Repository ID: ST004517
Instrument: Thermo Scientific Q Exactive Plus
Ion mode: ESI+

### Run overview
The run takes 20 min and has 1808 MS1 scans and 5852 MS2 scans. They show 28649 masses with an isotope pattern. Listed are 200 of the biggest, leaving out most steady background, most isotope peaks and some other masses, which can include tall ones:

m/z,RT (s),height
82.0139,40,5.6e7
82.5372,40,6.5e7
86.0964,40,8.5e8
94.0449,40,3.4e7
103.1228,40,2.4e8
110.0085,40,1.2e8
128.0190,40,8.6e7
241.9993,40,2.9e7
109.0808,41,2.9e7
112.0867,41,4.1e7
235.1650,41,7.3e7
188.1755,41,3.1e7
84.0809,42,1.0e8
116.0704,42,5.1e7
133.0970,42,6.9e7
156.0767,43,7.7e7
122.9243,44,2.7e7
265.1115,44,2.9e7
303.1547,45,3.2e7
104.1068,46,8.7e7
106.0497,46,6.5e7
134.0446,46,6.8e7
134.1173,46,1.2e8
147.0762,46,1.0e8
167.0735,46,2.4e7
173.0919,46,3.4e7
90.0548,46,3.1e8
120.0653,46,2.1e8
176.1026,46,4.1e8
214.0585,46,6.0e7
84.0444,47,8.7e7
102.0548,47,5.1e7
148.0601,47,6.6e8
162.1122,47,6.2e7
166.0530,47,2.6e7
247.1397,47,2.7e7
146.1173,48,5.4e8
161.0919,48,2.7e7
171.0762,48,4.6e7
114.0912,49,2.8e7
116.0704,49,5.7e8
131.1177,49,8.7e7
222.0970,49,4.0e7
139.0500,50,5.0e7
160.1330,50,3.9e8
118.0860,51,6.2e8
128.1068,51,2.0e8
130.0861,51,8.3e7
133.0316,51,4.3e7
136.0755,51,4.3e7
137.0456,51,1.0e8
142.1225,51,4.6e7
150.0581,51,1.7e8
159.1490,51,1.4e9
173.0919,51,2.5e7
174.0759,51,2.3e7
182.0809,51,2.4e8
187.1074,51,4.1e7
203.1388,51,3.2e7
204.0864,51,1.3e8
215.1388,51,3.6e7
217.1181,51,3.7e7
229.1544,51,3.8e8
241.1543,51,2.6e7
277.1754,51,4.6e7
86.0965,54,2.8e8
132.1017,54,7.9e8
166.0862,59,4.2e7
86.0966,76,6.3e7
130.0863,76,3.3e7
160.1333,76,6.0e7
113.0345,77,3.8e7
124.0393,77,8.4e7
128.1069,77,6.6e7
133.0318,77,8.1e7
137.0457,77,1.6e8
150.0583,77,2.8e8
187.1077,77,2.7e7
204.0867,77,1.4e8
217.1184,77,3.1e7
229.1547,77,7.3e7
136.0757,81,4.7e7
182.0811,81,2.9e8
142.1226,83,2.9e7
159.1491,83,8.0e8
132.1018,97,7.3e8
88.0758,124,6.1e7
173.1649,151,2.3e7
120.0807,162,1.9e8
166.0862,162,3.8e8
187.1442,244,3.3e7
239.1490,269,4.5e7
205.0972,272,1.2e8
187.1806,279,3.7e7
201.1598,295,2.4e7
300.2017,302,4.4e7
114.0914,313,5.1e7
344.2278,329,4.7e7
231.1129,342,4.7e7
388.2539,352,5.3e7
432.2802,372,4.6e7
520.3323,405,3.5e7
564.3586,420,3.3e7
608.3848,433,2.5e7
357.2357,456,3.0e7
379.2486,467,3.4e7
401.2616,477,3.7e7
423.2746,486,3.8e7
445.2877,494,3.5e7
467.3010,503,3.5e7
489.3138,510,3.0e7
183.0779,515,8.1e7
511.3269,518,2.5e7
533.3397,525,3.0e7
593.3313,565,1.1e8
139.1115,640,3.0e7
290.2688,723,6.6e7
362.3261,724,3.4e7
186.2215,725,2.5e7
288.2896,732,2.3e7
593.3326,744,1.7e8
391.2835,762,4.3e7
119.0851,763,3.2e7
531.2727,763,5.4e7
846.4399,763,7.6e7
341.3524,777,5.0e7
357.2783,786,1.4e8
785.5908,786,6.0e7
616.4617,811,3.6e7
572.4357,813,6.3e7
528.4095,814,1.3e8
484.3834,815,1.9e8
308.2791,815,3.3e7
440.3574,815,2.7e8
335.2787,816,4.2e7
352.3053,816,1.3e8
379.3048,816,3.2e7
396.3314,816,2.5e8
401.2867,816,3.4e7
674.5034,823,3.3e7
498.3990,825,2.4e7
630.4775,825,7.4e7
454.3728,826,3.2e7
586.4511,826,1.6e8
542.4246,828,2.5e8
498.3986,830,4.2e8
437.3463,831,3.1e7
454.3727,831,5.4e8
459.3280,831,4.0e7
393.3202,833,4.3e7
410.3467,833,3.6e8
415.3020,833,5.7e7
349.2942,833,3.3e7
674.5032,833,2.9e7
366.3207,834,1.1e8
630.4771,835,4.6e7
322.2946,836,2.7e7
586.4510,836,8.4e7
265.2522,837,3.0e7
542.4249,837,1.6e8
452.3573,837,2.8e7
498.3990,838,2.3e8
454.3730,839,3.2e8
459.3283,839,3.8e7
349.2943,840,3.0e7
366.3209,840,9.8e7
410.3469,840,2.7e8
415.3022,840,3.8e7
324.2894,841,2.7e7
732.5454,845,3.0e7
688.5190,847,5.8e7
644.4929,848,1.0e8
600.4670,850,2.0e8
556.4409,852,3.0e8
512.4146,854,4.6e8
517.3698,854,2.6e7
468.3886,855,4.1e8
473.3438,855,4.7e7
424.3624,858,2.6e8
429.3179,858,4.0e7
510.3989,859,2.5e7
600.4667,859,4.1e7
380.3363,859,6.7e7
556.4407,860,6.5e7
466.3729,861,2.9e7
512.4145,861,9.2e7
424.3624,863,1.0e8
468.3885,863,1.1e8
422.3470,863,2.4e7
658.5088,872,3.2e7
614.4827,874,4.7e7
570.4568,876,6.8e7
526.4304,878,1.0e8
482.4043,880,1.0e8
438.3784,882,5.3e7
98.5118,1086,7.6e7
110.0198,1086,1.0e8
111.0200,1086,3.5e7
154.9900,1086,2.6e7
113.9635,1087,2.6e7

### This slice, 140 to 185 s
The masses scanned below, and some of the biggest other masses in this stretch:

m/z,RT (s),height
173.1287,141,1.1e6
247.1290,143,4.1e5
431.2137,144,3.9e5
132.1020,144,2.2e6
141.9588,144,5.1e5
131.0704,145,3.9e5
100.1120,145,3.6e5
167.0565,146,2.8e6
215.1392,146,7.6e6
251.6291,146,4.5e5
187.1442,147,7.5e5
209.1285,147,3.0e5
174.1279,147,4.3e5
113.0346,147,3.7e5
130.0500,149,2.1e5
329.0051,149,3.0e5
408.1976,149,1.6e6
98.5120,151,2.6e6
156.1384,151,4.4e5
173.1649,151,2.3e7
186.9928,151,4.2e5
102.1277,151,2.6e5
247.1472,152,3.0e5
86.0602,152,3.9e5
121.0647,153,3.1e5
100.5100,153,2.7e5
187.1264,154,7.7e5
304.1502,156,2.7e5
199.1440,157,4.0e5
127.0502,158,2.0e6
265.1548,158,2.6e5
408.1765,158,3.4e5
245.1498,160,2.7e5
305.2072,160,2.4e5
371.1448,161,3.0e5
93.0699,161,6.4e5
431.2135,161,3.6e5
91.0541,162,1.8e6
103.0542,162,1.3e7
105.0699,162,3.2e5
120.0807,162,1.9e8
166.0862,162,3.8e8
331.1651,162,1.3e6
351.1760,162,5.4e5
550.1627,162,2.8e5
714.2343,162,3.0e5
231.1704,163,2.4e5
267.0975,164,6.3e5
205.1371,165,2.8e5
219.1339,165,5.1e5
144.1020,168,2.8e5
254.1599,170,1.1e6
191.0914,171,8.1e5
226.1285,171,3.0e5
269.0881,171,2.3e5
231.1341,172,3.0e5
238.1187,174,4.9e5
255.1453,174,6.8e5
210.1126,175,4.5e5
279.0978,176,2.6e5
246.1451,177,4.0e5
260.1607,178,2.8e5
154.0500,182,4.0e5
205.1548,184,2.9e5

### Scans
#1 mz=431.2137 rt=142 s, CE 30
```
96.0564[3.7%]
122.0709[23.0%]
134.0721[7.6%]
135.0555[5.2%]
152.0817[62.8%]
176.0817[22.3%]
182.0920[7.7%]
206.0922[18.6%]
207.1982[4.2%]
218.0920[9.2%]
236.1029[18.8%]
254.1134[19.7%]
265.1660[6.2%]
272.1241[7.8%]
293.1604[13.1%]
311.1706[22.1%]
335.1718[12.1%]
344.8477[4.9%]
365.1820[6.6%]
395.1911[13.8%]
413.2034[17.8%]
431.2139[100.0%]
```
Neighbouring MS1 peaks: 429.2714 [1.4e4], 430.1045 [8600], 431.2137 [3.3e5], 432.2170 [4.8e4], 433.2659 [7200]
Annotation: Best ion formula, uncertain: C18H31N4O8+.
Assigned peaks: 96.0564 C4H6N3+; 122.0709 C6H8N3+; 134.0721 C7H8N3+; 135.0555 C7H7N2O+; 152.0817 C7H10N3O+; 176.0817 C9H10N3O+; 182.0920 C8H12N3O2+; 206.0922 C10H12N3O2+; 218.0920 C11H12N3O2+; 236.1029 C11H14N3O3+; 254.1134 C11H16N3O4+; 265.1660 C13H21N4O2+; 272.1241 C11H18N3O5+; 335.1718 C16H23N4O4+; 365.1820 C17H25N4O5+; 395.1911 C18H27N4O6+ (loss of 2 H2O); 413.2034 C18H29N4O7+ (loss of H2O); 431.2139 C18H31N4O8+ (precursor)

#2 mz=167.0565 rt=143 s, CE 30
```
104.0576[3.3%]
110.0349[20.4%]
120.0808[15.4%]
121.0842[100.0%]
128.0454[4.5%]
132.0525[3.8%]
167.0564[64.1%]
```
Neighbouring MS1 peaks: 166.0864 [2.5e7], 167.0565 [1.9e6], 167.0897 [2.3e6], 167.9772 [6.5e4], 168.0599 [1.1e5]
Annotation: Ion formula C6H7N4O2+; adduct and structure open. Some main peaks are unassigned, so the spectrum may be mixed. The spectrum may be mixed.

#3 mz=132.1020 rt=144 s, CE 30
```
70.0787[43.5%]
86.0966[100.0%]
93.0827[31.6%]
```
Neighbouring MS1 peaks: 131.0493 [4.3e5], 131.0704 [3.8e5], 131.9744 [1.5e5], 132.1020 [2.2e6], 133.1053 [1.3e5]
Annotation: Ion C6H14NO2+, likely [M+H]+ of C6H13NO2; structure open. Likely class: Carboxylic acids and derivatives.
Assigned peaks: 86.0966 C5H12N+ (loss of CH2O2)
Structure candidates for C6H13NO2 [M+H]+, most likely first: Isoleucine, CCC(C)C(N)C(=O)O: 0.27; Leucine, CC(C)CC(N)C(=O)O: 0.05; none of these: 0.68

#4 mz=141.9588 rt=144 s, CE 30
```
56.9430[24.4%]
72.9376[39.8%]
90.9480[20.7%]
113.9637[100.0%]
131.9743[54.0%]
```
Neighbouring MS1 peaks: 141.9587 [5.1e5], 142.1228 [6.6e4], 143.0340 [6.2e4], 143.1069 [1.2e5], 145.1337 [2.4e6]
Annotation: Reads as inorganic or metal-containing ion.

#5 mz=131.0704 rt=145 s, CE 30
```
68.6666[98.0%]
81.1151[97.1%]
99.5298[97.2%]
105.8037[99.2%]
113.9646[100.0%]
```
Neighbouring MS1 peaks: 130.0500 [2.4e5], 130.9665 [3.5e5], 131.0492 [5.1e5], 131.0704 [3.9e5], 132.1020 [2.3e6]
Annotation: Best ion formula, uncertain: C6H11O3+. This scan alone may not settle the call. Some main peaks are unassigned, so the spectrum may be mixed. The spectrum may be mixed.

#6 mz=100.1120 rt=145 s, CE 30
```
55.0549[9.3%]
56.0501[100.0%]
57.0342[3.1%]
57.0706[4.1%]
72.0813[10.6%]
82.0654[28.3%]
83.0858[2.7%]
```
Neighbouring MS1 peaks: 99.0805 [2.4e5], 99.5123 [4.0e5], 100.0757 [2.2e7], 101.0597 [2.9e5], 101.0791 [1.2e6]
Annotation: Ion C6H14N+, likely [M+H]+ of C6H13N; structure open.
Assigned peaks: 55.0549 C4H7+ (loss of C2H7N); 56.0501 C3H6N+ (loss of C3H8); 57.0706 C4H9+ (loss of C2H5N); 72.0813 C4H10N+ (loss of C2H4)
Structure candidates for C6H13N [M+H]+, most likely first: Cyclohexylamine, NC1CCCCC1: 0.21; 4-Methylpiperidine, CC1CCNCC1: 0.08; Hexamethyleneimine, C1CCCNCC1: 0.03; none of these: 0.68

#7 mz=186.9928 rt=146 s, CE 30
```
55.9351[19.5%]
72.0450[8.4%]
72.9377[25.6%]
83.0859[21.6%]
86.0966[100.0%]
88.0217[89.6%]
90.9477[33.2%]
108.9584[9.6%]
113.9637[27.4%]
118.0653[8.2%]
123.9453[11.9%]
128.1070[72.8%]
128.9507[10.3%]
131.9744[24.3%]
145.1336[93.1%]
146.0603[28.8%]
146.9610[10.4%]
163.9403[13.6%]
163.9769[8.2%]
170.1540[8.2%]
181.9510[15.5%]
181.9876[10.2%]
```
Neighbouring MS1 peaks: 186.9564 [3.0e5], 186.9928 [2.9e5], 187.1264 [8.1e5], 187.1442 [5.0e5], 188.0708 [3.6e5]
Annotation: Probably not a sample metabolite as such: iron adduct ion, FeC5H9NO3+. The spectrum may be mixed.

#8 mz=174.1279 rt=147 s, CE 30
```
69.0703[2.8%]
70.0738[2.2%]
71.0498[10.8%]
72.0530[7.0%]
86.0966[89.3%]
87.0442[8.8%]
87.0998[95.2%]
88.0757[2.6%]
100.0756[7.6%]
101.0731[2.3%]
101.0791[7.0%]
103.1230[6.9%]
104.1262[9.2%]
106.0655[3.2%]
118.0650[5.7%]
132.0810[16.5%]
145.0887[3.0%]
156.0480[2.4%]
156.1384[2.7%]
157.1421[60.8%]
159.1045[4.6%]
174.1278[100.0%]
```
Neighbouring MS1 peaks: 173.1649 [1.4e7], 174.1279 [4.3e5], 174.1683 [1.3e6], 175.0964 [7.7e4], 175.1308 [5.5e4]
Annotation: Ion formula C12H16N+; adduct and structure open. This scan alone may not settle the call. The spectrum may be mixed.

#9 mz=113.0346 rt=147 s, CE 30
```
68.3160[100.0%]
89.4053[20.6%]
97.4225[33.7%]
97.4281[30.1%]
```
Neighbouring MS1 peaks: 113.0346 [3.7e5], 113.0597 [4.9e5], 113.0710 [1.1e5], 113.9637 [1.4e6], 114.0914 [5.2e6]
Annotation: Best ion formula, uncertain: C4H5N2O2+. This scan alone may not settle the call. Some main peaks are unassigned, so the spectrum may be mixed. The spectrum may be mixed.

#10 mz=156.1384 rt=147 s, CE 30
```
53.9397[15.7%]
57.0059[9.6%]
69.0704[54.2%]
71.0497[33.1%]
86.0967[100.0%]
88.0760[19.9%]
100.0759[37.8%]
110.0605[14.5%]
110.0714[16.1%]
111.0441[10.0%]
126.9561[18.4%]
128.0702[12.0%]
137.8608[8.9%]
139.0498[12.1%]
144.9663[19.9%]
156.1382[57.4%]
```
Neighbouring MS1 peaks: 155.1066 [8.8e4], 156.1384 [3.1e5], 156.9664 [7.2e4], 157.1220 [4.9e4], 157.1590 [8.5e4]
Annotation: Ion formula C9H18NO+; adduct and structure open.
Assigned peaks: 69.0704 C5H9+ (loss of C4H9NO); 71.0497 C4H7O+ (loss of C5H11N); 86.0967 C5H12N+ (loss of C4H6O); 88.0760 C4H10NO+ (loss of C5H8); 100.0759 C5H10NO+ (loss of C4H8); 156.1382 C9H18NO+ (precursor)
Structure candidates, most likely first: N-pent-4-enylbutanamide, C=CCCCNC(=O)CCC as [M+H]+: 0.31; N-(4-hydroxypentyl)butanamide, CCCC(=O)NCCCC(C)O as [M+H-H2O]+: 0.08; none of these: 0.61

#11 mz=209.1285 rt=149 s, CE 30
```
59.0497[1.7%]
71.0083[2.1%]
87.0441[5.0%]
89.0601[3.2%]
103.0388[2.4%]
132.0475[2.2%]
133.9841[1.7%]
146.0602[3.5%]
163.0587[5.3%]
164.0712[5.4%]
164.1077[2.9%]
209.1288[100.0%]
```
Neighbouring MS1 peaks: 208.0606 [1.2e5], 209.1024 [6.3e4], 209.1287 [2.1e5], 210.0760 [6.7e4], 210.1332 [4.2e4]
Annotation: Best ion formula, uncertain: C11H17N2O2+. This scan alone may not settle the call.
Assigned peaks: 59.0497 C3H7O+; 87.0441 C4H7O2+; 146.0602 C9H8NO+; 164.0712 C9H10NO2+ (loss of C2H7N); 164.1077 C10H14NO+ (loss of CH3NO); 209.1288 C11H17N2O2+ (precursor)

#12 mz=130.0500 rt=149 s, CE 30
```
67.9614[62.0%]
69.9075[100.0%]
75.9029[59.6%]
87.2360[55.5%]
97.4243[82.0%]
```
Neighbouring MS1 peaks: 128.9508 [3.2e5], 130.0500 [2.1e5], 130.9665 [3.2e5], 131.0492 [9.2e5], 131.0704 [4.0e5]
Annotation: Best ion formula, uncertain: C5H8NO3+. Some main peaks are unassigned, so the spectrum may be mixed. The spectrum may be mixed.

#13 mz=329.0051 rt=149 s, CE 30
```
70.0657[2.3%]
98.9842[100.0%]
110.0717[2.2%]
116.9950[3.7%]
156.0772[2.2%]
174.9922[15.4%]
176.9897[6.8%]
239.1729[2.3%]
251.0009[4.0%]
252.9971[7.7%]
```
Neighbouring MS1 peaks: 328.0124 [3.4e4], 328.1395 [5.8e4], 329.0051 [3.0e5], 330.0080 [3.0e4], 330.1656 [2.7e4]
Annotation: Best ion formula, uncertain: C9H19Cl3O4P+. What was isolated is the M+2 isotope of that ion.

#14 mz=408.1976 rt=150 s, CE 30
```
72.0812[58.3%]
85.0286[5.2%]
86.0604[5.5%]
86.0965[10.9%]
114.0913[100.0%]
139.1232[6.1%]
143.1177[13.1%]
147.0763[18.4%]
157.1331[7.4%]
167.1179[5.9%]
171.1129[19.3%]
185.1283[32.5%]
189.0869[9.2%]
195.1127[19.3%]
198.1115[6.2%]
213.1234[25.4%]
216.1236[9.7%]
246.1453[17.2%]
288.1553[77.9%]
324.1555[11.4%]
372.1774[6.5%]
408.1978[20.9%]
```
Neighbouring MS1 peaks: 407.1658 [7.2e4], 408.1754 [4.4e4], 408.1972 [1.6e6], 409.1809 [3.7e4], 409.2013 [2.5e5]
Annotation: Ion C16H30N3O9+, likely [M+H]+ of C16H29N3O9; structure open.
Assigned peaks: 72.0812 C4H10N+; 85.0286 C4H5O2+; 86.0604 C4H8NO+; 86.0965 C5H12N+; 114.0913 C6H12NO+; 139.1232 C8H15N2+; 143.1177 C7H15N2O+; 147.0763 C5H11N2O3+; 157.1331 C8H17N2O+; 167.1179 C9H15N2O+; 171.1129 C8H15N2O2+; 185.1283 C9H17N2O2+; 189.0869 C7H13N2O4+; 195.1127 C10H15N2O2+; 198.1115 C10H16NO3+; 213.1234 C10H17N2O3+; 216.1236 C10H18NO4+; 246.1453 C10H20N3O4+; 288.1553 C12H22N3O5+; 324.1555 C15H22N3O5+; 372.1774 C16H26N3O7+ (loss of 2 H2O); 408.1978 C16H30N3O9+ (precursor)

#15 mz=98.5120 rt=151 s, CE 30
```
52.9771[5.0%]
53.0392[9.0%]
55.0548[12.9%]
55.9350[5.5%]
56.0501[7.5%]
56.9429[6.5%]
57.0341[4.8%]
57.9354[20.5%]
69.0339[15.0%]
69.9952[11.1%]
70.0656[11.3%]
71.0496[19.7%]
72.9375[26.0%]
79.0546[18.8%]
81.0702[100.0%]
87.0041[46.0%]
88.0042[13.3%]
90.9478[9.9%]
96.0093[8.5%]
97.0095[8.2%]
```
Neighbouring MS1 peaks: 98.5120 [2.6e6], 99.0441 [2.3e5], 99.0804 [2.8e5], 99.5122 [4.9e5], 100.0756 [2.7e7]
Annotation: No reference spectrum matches. Formula: undetermined.

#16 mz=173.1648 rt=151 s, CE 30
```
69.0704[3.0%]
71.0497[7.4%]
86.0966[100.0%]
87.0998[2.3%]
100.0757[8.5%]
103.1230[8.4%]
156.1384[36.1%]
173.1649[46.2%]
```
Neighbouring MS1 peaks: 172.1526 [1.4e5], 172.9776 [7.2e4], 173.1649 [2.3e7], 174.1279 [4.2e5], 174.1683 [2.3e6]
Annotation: Ion C9H21N2O+, likely [M+H]+ of C9H20N2O; structure open. Likely class: Carboximidic acids and derivatives.
Assigned peaks: 71.0497 C4H7O+; 86.0966 C5H12N+ (loss of C4H9NO); 100.0757 C5H10NO+ (loss of C4H11N); 103.1230 C5H15N2+ (loss of C4H6O); 156.1384 C9H18NO+ (loss of NH3); 173.1649 C9H21N2O+ (precursor)
Structure candidates for C9H20N2O [M+H]+, most likely first: N-(5-aminopentyl)butanamide, CCCC(=O)NCCCCCN (in silico): 0.11; N-(5-aminopentyl)-2-methylpropanamide, CC(C)C(=O)NCCCCCN: 0.05; none of these: 0.84

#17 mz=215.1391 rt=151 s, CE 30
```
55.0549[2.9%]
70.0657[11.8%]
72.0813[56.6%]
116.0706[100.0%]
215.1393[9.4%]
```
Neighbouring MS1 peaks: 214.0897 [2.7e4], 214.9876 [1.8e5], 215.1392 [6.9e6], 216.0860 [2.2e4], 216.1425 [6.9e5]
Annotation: C10H18N2O3, seen as [M+H]+. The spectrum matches Valylproline, CC(C)C(N)C(=O)N1CCCC1C(=O)O (MSI level 2). (Organic acids and derivatives / Carboxylic acids and derivatives).
Assigned peaks: 55.0549 C4H7+; 70.0657 C4H8N+ pyrrolinium (proline/pyrrolidine immonium); 72.0813 C4H10N+ valine immonium; 116.0706 C5H10NO2+ from *N1CCCC1C(=O)O; 215.1393 C10H19N2O3+ (precursor)

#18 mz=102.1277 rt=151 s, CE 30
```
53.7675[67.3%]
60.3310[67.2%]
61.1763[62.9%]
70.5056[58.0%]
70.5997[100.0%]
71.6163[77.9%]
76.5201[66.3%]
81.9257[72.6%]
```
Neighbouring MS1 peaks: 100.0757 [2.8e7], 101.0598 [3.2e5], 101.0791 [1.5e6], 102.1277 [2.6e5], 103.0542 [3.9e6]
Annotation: Best ion formula, uncertain: C6H16N+. This scan alone may not settle the call. Some main peaks are unassigned, so the spectrum may be mixed. The spectrum may be mixed.

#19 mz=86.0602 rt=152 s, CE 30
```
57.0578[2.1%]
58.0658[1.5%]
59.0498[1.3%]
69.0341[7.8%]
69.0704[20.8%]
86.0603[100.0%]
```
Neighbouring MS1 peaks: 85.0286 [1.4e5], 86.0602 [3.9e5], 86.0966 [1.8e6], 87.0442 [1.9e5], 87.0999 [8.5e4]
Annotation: Ion C4H8NO+, likely [M+H]+ of C4H7NO; structure open. The spectrum may be mixed.

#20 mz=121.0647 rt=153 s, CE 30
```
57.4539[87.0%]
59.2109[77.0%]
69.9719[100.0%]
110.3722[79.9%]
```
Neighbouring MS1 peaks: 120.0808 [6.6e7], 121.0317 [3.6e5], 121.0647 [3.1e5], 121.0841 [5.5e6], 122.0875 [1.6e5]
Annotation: Best ion formula, uncertain: C8H9O+. May be an in-source fragment. Some main peaks are unassigned, so the spectrum may be mixed. The spectrum may be mixed.

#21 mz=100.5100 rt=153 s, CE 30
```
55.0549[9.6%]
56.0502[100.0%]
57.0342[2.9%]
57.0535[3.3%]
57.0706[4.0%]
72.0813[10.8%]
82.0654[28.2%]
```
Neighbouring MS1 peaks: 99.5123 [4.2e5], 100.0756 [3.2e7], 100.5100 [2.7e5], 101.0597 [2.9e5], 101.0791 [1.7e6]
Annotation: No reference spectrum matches. Formula: undetermined. The spectrum may be mixed.

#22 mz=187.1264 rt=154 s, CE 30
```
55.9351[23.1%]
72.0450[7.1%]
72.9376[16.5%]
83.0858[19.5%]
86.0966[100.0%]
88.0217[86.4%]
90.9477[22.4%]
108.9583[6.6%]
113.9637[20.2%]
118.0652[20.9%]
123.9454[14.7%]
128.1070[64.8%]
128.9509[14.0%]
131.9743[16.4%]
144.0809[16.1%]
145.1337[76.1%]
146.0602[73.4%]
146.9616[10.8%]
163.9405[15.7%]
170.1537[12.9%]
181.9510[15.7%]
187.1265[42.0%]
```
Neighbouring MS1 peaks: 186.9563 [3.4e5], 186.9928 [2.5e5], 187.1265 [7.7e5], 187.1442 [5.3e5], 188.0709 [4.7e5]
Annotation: Ion formula C9H19N2S+; adduct and structure open. This scan alone may not settle the call. Some main peaks are unassigned, so the spectrum may be mixed. The spectrum may be mixed.

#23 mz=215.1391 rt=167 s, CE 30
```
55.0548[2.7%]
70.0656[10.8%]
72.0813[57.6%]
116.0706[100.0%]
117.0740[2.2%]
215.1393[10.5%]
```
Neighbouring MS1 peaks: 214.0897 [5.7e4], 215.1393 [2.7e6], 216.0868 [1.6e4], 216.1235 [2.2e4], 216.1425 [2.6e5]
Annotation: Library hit: Valylproline; C10H18N2O3; [M+H]+; C1CC(C(=O)O)N(C(=O)C(N)C(C)C)C1. A positional isomer or stereoisomer could give the same spectrum. Belongs to Organic acids and derivatives / Carboxylic acids and derivatives.
Assigned peaks: 55.0548 C4H7+; 70.0656 C4H8N+ pyrrolinium (proline/pyrrolidine immonium); 72.0813 C4H10N+ valine immonium; 116.0706 C5H10NO2+ from *N1CCCC1C(=O)O; 215.1393 C10H19N2O3+ (precursor)

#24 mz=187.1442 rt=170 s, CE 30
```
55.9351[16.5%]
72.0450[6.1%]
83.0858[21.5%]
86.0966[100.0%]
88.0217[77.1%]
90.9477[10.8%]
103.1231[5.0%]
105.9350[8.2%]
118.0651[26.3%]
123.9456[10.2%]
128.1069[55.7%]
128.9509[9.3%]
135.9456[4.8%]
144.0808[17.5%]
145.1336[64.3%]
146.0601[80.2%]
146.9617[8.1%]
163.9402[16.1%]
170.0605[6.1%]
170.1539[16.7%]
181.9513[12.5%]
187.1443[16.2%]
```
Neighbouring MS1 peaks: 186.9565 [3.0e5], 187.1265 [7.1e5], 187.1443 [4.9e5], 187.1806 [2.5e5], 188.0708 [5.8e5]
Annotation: Best ion formula, uncertain: C9H19N2O2+. The spectrum may be mixed.

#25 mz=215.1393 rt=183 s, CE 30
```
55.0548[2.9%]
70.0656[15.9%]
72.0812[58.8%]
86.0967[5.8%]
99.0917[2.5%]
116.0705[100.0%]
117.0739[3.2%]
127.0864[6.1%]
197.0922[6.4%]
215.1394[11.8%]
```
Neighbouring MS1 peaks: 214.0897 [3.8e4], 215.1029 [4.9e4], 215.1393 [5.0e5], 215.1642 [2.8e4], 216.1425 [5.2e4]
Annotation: Level 2: Valylproline | C10H18N2O3 | [M+H]+ | CC(C)C(N)C(=O)N1CCCC1C(=O)O. (Organic acids and derivatives / Carboxylic acids and derivatives).
Assigned peaks: 55.0548 C4H7+; 70.0656 C4H8N+ pyrrolinium (proline/pyrrolidine immonium); 72.0812 C4H10N+ valine immonium; 86.0967 C5H12N+; 116.0705 C5H10NO2+ from *N1CCCC1C(=O)O; 127.0864 C6H11N2O+ (loss of C4H8O2); 215.1394 C10H19N2O3+ (precursor)

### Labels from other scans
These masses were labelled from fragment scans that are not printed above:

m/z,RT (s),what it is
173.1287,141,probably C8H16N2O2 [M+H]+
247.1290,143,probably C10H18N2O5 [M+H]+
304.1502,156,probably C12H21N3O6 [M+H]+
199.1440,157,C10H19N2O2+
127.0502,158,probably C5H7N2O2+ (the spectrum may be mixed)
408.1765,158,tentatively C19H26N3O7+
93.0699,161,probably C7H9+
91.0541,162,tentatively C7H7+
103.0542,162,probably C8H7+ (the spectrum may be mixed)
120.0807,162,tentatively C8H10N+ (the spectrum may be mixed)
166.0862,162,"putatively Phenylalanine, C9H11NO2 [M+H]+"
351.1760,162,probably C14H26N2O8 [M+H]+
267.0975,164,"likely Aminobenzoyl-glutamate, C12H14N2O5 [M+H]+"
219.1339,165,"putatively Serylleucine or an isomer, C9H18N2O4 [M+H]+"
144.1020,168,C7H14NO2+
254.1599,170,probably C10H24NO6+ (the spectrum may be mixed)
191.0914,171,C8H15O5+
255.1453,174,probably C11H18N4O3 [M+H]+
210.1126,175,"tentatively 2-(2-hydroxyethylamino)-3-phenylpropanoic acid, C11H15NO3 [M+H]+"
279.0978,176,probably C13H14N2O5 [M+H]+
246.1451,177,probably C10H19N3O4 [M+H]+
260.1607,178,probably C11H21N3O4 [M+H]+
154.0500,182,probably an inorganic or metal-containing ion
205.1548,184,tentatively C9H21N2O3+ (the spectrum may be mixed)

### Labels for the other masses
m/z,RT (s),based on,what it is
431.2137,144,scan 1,tentatively C18H31N4O8+
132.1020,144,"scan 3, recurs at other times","probably C6H13NO2 [M+H]+ (perhaps background, or a peak's tail)"
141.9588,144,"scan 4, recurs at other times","probably an inorganic or metal-containing ion (perhaps background, or a peak's tail)"
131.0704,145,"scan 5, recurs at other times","tentatively C6H11O3+ (the spectrum may be mixed) (perhaps background, or a peak's tail)"
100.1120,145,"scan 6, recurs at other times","probably C6H13N [M+H]+ (perhaps background, or a peak's tail)"
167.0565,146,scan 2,probably C6H7N4O2+ (the spectrum may be mixed)
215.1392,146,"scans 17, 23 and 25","putatively Valylproline, C10H18N2O3 [M+H]+"
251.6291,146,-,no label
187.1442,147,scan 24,tentatively C9H19N2O2+ (the spectrum may be mixed)
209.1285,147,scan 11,tentatively C11H17N2O2+
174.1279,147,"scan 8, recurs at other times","probably C12H16N+ (the spectrum may be mixed) (perhaps background, or a peak's tail)"
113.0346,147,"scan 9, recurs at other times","tentatively C4H5N2O2+ (the spectrum may be mixed) (perhaps background, or a peak's tail)"
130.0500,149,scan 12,tentatively C5H8NO3+ (the spectrum may be mixed)
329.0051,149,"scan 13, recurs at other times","perhaps an isotope peak of C9H19Cl3O4P+ (perhaps background, or a peak's tail)"
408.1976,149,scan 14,probably C16H29N3O9 [M+H]+
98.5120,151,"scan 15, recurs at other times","no label (perhaps background, or a peak's tail)"
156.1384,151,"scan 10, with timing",probably [M+H-NH3]+ of the molecule that gives 173.1649 (C9H20N2O)
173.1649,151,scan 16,probably C9H20N2O [M+H]+
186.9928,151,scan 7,probably an iron adduct ion
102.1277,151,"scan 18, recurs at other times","tentatively C6H16N+ (the spectrum may be mixed) (perhaps background, or a peak's tail)"
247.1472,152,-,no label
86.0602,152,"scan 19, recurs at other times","probably C4H7NO [M+H]+ (the spectrum may be mixed) (perhaps background, or a peak's tail)"
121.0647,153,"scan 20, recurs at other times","tentatively C8H9O+ (the spectrum may be mixed) (perhaps background, or a peak's tail)"
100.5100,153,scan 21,no label
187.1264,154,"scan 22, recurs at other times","probably C9H19N2S+ (the spectrum may be mixed) (perhaps background, or a peak's tail)"
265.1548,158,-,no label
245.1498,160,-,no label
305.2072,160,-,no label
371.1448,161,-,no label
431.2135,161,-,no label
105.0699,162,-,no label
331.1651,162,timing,probably [2M+H]+ of the molecule that gives 166.0862 (putatively Phenylalanine)
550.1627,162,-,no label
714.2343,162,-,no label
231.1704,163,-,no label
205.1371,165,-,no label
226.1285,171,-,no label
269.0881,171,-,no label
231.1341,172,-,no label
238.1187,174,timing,probably [M+H-NH3]+ of the molecule that gives 255.1453 (C11H18N4O3)

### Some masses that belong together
- At 151 s, 2 masses probably come from one molecule, C9H20N2O: 173.1649 [M+H]+ and 156.1384 [M+H-NH3]+.
- At 162 s, 2 masses probably come from one molecule, putatively Phenylalanine (C9H11NO2): 166.0862 [M+H]+ and 331.1651 [2M+H]+.
- At 174 s, 2 masses probably come from one molecule, C11H18N4O3: 255.1453 [M+H]+ and 238.1187 [M+H-NH3]+.